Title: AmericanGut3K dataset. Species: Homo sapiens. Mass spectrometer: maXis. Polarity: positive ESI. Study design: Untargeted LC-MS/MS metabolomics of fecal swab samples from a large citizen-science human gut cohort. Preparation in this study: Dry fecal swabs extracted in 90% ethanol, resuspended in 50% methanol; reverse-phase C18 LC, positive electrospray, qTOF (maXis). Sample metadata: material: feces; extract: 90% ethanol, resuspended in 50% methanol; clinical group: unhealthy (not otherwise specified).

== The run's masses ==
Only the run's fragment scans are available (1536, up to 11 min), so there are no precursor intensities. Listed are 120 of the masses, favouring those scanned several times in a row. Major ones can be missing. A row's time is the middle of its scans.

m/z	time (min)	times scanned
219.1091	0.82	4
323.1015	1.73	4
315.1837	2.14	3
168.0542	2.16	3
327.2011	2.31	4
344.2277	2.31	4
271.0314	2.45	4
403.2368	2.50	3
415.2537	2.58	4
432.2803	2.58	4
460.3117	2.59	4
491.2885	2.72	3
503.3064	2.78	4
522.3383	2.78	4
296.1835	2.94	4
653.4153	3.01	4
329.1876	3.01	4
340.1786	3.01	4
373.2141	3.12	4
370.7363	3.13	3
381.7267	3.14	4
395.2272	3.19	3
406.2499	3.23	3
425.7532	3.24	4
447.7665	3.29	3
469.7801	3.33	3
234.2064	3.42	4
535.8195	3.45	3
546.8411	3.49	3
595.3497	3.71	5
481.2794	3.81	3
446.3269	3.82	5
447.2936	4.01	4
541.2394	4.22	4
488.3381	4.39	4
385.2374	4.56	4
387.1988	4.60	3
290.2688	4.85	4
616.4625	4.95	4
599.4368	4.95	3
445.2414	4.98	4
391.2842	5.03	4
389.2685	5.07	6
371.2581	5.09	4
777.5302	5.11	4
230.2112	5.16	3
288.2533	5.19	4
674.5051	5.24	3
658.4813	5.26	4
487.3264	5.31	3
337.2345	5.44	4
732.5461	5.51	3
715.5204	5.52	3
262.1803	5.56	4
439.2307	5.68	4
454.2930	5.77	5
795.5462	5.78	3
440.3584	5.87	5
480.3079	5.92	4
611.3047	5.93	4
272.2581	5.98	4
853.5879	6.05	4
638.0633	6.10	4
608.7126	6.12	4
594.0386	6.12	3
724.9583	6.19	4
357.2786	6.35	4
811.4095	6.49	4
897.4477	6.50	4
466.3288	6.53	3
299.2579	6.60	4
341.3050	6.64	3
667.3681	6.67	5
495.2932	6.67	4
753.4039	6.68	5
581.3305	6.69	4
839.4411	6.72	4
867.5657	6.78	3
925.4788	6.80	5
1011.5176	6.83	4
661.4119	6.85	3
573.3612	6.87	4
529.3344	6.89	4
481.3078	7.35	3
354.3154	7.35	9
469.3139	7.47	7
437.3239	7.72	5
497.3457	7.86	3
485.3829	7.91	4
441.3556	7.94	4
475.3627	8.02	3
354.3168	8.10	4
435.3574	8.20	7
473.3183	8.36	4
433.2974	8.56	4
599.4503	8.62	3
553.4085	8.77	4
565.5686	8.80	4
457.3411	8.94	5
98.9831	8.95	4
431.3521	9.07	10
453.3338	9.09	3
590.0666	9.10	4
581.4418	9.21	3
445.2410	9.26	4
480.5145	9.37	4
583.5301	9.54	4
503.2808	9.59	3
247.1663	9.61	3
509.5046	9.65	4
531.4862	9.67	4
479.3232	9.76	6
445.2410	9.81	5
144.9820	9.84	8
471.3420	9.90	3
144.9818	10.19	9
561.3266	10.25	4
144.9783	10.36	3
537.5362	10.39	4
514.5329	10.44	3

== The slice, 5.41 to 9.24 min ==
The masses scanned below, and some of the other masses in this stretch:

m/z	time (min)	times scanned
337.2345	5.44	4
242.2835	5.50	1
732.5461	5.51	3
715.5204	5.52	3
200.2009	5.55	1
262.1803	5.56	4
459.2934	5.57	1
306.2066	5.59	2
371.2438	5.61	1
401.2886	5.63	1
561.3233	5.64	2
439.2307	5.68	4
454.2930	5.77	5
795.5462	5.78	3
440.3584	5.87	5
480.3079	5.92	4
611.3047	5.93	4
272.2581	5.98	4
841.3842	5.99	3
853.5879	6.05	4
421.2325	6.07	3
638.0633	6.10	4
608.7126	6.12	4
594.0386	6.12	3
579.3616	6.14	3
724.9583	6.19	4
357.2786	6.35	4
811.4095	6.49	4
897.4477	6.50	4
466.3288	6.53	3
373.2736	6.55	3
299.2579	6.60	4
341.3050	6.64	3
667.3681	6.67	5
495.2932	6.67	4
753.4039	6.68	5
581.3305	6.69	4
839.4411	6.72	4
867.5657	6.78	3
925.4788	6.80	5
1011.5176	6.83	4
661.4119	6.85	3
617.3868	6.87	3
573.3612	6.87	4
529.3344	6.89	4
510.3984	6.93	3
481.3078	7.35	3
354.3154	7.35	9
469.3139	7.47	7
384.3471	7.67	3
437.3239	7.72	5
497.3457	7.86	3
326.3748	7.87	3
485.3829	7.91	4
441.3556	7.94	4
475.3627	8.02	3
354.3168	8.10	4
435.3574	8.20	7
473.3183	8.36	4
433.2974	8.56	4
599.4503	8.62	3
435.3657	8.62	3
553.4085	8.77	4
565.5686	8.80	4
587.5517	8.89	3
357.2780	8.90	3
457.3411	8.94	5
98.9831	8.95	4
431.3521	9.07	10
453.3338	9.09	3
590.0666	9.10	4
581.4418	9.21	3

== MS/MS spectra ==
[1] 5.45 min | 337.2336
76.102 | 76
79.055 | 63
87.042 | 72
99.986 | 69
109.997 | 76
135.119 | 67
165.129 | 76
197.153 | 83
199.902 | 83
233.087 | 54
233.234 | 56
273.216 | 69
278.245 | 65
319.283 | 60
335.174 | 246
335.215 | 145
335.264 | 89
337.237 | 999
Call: Mass differences fit CH2O2 + H2O to 273.216. By mass alone: 79.055 C6H7+.

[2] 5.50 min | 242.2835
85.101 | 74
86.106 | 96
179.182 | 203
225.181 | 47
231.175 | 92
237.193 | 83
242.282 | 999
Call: Best ion formula, uncertain: C16H36N+.

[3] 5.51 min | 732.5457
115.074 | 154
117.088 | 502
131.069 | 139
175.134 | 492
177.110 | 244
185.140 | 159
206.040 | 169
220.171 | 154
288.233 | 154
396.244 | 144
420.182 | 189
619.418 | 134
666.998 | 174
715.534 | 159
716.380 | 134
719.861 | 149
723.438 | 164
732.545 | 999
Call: Best ion formula, uncertain: C36H78NO13+. A better scan would help confirm this.

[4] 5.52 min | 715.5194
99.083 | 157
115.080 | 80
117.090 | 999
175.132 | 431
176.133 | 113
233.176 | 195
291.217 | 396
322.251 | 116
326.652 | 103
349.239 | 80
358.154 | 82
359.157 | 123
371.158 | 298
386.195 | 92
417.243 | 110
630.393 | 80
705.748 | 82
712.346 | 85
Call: Likely PPG (12), CC(O)COC(C)COC(C)COC(C)COC(C)COC(C)COC(C)COC(C)COC(C)COC(C)COC(C)COC(C)CO (C36H74O13, [M+H]+). (p = 0.79). Likely class: Organooxygen compounds.
Chance of each structure for C36H74O13 [M+H]+:
- PPG (12), CC(O)COC(C)COC(C)COC(C)COC(C)COC(C)COC(C)COC(C)COC(C)COC(C)COC(C)COC(C)CO (79%)
- none of these (21%)
Peaks:
- 117.090 C6H13O2+
- 175.132 C9H19O3+
- 291.217 C15H31O5+
- 322.251 C20H34O3+•
- 349.239 C21H33O4+

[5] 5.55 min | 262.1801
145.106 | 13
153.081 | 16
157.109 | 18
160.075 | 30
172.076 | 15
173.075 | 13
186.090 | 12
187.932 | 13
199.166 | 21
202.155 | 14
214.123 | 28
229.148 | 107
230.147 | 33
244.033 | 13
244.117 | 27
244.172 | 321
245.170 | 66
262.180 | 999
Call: Best ion formula, uncertain: C16H24NO2+. A better scan would help confirm this.

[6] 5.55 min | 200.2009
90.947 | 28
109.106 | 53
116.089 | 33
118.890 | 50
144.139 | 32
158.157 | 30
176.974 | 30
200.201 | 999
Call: Likely formula C12H25NO ([M+H]+, ion C12H26NO+).

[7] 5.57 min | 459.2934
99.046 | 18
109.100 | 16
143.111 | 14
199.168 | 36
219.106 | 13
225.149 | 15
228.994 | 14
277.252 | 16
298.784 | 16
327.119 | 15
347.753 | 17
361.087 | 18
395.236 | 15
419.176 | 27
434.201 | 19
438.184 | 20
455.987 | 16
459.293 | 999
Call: Composition C22H44NaO8+; not identified further. Another ion of the same compound would help confirm this.

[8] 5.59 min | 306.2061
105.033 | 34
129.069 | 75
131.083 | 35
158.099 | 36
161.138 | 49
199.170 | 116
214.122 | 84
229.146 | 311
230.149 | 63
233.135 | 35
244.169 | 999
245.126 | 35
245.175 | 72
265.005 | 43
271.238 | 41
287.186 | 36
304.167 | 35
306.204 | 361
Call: Likely formula C18H27NO3 ([M+H]+, ion C18H28NO3+). (p = 0.78).
Peaks:
- 129.069 C10H9+
- 199.170 C12H23O2+
- 229.146 C15H19NO+•
- 244.169 C16H22NO+ loss of C2H6O2
- 306.204 C18H28NO3+ (precursor)

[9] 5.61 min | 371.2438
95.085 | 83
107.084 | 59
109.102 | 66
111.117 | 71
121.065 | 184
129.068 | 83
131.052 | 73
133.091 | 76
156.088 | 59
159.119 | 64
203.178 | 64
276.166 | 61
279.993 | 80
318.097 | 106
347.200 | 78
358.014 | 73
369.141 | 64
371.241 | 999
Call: By mass alone: 121.065 C8H9O+, 111.117 C8H15+, 109.102 C8H13+, 95.085 C7H11+.

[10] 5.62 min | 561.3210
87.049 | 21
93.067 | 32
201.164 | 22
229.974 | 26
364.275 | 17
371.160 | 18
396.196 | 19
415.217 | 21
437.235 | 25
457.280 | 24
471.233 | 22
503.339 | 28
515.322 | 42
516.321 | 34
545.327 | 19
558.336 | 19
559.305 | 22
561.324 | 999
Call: Best ion formula, uncertain: C26H50NaO11+. A better scan would help confirm this.

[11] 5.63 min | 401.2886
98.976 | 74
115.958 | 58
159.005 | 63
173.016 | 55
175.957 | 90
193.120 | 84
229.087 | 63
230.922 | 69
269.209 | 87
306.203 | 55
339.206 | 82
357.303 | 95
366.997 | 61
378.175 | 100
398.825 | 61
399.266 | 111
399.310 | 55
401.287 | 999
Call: Best ion formula, uncertain: C20H42NaO6+. Another ion of the same compound would help confirm this.

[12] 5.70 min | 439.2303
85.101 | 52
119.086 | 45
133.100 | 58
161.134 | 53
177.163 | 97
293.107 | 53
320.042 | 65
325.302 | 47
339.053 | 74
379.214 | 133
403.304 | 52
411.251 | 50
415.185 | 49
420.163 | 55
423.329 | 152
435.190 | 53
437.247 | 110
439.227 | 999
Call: Best ion formula, uncertain: C21H36NaO8+. A better scan would help confirm this.

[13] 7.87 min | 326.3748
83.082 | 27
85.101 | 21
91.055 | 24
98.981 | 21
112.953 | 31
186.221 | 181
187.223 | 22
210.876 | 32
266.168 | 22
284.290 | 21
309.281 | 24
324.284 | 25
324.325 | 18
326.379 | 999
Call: By mass alone: 91.055 C7H7+, 85.101 C6H13+.

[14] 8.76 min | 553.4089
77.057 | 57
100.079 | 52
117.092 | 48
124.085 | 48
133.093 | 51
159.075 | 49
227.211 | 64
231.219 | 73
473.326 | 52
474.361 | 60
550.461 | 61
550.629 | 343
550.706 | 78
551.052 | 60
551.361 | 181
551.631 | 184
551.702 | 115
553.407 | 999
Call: Best ion formula, uncertain: C30H58NaO7+. Another ion of the same compound would help confirm this.

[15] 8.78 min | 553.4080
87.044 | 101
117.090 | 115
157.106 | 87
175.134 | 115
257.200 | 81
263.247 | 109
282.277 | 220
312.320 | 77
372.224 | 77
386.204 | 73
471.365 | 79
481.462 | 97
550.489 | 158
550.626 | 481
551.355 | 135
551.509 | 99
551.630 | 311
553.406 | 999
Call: Composition C30H58NaO7+; not identified further. Another ion of the same compound would help confirm this.

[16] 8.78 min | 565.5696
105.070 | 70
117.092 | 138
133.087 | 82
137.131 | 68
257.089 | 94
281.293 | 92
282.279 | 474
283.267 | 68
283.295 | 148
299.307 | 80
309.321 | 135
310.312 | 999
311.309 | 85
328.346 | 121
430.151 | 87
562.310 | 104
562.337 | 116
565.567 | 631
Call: Composition C36H73N2O2+; not identified further. A better scan would help confirm this.

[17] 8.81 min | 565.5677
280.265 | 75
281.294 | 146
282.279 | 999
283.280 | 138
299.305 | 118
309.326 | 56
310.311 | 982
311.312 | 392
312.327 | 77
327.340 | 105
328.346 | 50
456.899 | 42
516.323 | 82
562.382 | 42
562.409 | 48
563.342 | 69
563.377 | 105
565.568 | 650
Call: [M+H]+ of C36H72N2O2; probably N-[2-(hexadecanoylamino)ethyl]octadecanamide, CCCCCCCCCCCCCCCCCC(=O)NCCNC(=O)CCCCCCCCCCCCCCC or a near isomer. (p = 0.73). Likely class: Fatty Acyls. A better scan would help confirm this.
Peaks:
- 281.294 C18H37N2+
- 282.279 C18H36NO+
- 299.305 C18H39N2O+
- 309.326 C20H41N2+
- 310.311 C20H40NO+
- 312.327 C20H42NO+
- 565.568 C36H73N2O2+ (precursor)

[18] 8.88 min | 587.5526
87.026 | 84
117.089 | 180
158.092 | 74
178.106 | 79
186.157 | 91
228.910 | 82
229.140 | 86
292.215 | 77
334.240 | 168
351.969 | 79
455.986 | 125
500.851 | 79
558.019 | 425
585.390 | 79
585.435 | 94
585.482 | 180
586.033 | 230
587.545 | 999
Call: Best ion formula, uncertain: C36H72N2NaO2+. Another ion of the same compound would help confirm this. Some main peaks are unassigned, so the spectrum may be mixed.

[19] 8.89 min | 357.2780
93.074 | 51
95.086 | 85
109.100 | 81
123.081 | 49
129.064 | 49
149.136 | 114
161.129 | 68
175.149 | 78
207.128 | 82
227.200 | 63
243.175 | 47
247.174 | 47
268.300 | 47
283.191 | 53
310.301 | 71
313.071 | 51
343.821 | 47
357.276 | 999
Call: Composition C24H37O2+; not identified further. A better scan would help confirm this.

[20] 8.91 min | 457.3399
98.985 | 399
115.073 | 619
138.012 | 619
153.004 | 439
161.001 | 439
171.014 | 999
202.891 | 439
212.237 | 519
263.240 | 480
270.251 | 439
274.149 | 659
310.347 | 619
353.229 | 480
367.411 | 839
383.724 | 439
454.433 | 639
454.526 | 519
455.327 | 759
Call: Best ion formula, uncertain: C28H45N2O3+. A better scan would help confirm this.

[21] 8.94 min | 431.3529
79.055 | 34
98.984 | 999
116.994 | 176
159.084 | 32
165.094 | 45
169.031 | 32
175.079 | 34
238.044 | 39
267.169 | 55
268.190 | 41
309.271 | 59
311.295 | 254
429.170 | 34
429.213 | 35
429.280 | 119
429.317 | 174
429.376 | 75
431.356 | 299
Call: Best ion formula, uncertain: C28H47O3+. A better scan would help confirm this. Some main peaks are unassigned, so the spectrum may be mixed.

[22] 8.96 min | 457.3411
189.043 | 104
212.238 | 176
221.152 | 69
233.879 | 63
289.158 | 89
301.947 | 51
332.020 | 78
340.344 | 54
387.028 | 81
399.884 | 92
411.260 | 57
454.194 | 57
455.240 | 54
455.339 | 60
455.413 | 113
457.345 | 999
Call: Best ion formula, uncertain: C28H45N2O3+. A better scan would help confirm this.

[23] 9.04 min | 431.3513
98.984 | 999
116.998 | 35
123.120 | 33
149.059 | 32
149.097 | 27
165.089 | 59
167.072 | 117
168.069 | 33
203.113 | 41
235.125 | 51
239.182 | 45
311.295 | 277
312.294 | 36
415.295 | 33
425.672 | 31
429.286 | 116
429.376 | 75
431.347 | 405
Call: Best ion formula, uncertain: C28H47O3+. A better scan would help confirm this. Some main peaks are unassigned, so the spectrum may be mixed.

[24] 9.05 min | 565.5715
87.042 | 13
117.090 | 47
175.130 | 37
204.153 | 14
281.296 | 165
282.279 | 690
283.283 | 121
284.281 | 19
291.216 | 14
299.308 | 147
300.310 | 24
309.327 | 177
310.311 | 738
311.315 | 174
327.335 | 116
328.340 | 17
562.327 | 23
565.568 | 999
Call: [M+H]+ of C36H72N2O2; probably N-[2-(hexadecanoylamino)ethyl]octadecanamide, CCCCCCCCCCCCCCCCCC(=O)NCCNC(=O)CCCCCCCCCCCCCCC or a near isomer. (p = 0.73).
Peaks:
- 117.090 C6H13O2+
- 281.296 C18H37N2+
- 282.279 C18H36NO+
- 309.327 C20H41N2+
- 310.311 C20H40NO+
- 327.335 C20H43N2O+
- 565.568 C36H73N2O2+ (precursor)

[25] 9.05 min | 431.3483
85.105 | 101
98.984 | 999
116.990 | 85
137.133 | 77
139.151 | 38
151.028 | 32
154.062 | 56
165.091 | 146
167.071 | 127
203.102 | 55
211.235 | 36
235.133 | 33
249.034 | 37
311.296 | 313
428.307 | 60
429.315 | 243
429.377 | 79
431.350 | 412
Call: By mass alone: 167.071 C9H11O3+, 137.133 C10H17+.

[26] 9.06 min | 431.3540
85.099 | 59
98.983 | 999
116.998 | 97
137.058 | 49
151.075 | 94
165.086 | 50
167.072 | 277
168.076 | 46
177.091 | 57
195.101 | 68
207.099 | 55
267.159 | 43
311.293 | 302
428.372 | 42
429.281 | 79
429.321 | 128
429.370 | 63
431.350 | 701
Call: Best ion formula, uncertain: C28H47O3+. A better scan would help confirm this.

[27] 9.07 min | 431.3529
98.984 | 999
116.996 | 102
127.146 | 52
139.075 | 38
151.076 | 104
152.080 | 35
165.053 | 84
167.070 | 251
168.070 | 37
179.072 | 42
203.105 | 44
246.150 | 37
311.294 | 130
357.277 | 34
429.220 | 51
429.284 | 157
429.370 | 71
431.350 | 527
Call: Best ion formula, uncertain: C28H47O3+. A better scan would help confirm this.

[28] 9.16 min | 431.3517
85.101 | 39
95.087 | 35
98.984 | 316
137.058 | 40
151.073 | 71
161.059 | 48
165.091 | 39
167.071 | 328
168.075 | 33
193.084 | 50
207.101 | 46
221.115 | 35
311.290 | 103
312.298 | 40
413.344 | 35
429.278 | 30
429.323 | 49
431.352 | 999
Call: Best ion formula, uncertain: C28H47O3+. A better scan would help confirm this.

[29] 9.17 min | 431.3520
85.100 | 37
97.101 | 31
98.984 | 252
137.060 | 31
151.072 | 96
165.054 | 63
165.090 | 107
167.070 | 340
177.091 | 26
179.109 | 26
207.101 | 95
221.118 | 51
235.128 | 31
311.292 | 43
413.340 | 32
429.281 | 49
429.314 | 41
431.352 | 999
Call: Best ion formula, uncertain: C28H47O3+. A better scan would help confirm this. (p = 0.86).
Peaks:
- 85.100 C6H13+
- 97.101 C7H13+
- 137.060 C8H9O2+
- 165.054 C9H9O3+
- 165.090 C10H13O2+
- 167.070 C9H11O3+
- 177.091 C11H13O2+
- 207.101 C12H15O3+
- 221.118 C13H17O3+
- 311.292 C20H39O2+
- 413.340 C28H45O2+ loss of H2O
- 431.352 C28H47O3+ (precursor)

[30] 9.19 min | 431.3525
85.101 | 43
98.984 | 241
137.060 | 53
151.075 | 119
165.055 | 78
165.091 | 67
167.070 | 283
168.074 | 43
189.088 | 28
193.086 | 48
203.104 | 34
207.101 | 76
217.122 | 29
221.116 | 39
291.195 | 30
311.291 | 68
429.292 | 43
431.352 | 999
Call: Best ion formula, uncertain: C28H47O3+. A better scan would help confirm this. (p = 0.86).
Peaks:
- 85.101 C6H13+
- 137.060 C8H9O2+
- 151.075 C9H11O2+
- 165.055 C9H9O3+
- 165.091 C10H13O2+
- 167.070 C9H11O3+
- 193.086 C11H13O3+
- 207.101 C12H15O3+
- 217.122 C14H17O2+
- 221.116 C13H17O3+
- 291.195 C18H27O3+
- 431.352 C28H47O3+ (precursor)

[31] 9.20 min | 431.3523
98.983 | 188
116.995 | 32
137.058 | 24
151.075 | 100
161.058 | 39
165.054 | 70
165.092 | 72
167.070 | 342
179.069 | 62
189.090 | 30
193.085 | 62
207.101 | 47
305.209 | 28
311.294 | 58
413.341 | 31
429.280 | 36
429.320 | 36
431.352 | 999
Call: Composition C28H47O3+; not identified further. (p = 0.95). Likely class: Prenol lipids. A better scan would help confirm this.
Peaks:
- 137.058 C8H9O2+
- 151.075 C9H11O2+
- 165.054 C9H9O3+
- 165.092 C10H13O2+
- 167.070 C9H11O3+
- 179.069 C10H11O3+
- 189.090 C12H13O2+
- 193.085 C11H13O3+
- 207.101 C12H15O3+
- 305.209 C19H29O3+
- 311.294 C20H39O2+
- 413.341 C28H45O2+ loss of H2O
- 431.352 C28H47O3+ (precursor)

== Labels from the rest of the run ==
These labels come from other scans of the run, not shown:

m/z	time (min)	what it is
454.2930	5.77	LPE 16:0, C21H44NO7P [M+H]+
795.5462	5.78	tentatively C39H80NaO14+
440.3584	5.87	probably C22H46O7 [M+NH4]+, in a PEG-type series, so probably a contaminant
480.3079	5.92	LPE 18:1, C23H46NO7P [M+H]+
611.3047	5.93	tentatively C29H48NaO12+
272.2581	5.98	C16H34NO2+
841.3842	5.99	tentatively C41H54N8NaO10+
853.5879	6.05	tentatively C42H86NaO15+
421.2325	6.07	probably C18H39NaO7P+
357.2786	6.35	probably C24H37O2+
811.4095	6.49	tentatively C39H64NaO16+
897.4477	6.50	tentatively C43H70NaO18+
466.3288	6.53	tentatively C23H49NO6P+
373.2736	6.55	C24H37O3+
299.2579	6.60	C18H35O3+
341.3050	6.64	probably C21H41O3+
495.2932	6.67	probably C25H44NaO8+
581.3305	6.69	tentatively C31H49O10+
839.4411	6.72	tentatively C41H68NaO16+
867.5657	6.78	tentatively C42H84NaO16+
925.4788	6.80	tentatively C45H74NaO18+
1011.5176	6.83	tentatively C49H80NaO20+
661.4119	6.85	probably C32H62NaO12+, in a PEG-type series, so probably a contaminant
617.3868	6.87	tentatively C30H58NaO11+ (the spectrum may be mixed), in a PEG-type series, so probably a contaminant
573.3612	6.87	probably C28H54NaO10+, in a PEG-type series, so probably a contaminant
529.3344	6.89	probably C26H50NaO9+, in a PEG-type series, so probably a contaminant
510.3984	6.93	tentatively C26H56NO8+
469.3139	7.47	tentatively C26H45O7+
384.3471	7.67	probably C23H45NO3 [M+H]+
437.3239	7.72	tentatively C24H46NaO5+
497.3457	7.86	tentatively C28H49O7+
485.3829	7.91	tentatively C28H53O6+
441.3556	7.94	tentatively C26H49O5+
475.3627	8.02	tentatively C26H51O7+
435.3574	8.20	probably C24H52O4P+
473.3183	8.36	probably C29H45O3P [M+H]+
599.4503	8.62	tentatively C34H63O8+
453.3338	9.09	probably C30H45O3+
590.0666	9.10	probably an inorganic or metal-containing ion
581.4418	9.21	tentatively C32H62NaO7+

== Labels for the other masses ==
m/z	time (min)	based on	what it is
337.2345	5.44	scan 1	unknown
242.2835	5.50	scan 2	tentatively C16H36N+
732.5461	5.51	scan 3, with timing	probably [M+NH4]+ of the molecule that gives 715.5204 (likely PPG (12)), usually a lab contaminant
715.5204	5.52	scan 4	likely PPG (12), C36H74O13 [M+H]+, usually a lab contaminant
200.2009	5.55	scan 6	probably C12H25NO [M+H]+
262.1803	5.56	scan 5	tentatively C16H24NO2+
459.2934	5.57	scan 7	probably C22H44NaO8+
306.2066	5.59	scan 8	probably C18H27NO3 [M+H]+
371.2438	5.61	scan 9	unknown
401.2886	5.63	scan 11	tentatively C20H42NaO6+
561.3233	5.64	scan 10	tentatively C26H50NaO11+
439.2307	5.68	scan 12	tentatively C21H36NaO8+
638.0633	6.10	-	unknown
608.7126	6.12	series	probably a PEG-type polymer or detergent, one of a series with steps of C2H4O
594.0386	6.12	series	probably a PEG-type polymer or detergent, one of a series with steps of C2H4O
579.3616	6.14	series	probably a PEG-type polymer or detergent, one of a series with steps of C2H4O
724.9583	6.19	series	probably a PEG-type polymer or detergent, one of a series with steps of C2H4O
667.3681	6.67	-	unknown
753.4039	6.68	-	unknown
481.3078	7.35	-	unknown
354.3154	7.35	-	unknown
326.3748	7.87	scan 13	unknown
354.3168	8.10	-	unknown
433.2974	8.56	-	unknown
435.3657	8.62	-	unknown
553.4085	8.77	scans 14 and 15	tentatively C30H58NaO7+
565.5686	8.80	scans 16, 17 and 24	likely N-[2-(hexadecanoylamino)ethyl]octadecanamide or an isomer, C36H72N2O2 [M+H]+, usually a lab contaminant
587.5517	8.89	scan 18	tentatively C36H72N2NaO2+ (the spectrum may be mixed)
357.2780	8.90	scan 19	probably C24H37O2+
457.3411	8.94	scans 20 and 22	tentatively C28H45N2O3+
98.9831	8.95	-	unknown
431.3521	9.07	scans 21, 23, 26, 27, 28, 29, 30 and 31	tentatively C28H47O3+ (the spectrum may be mixed)

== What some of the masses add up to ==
- At 5.52 min, 2 masses probably come from one molecule, likely PPG (12) (C36H74O13), usually a lab contaminant: 715.5204 [M+H]+ and 732.5461 [M+NH4]+.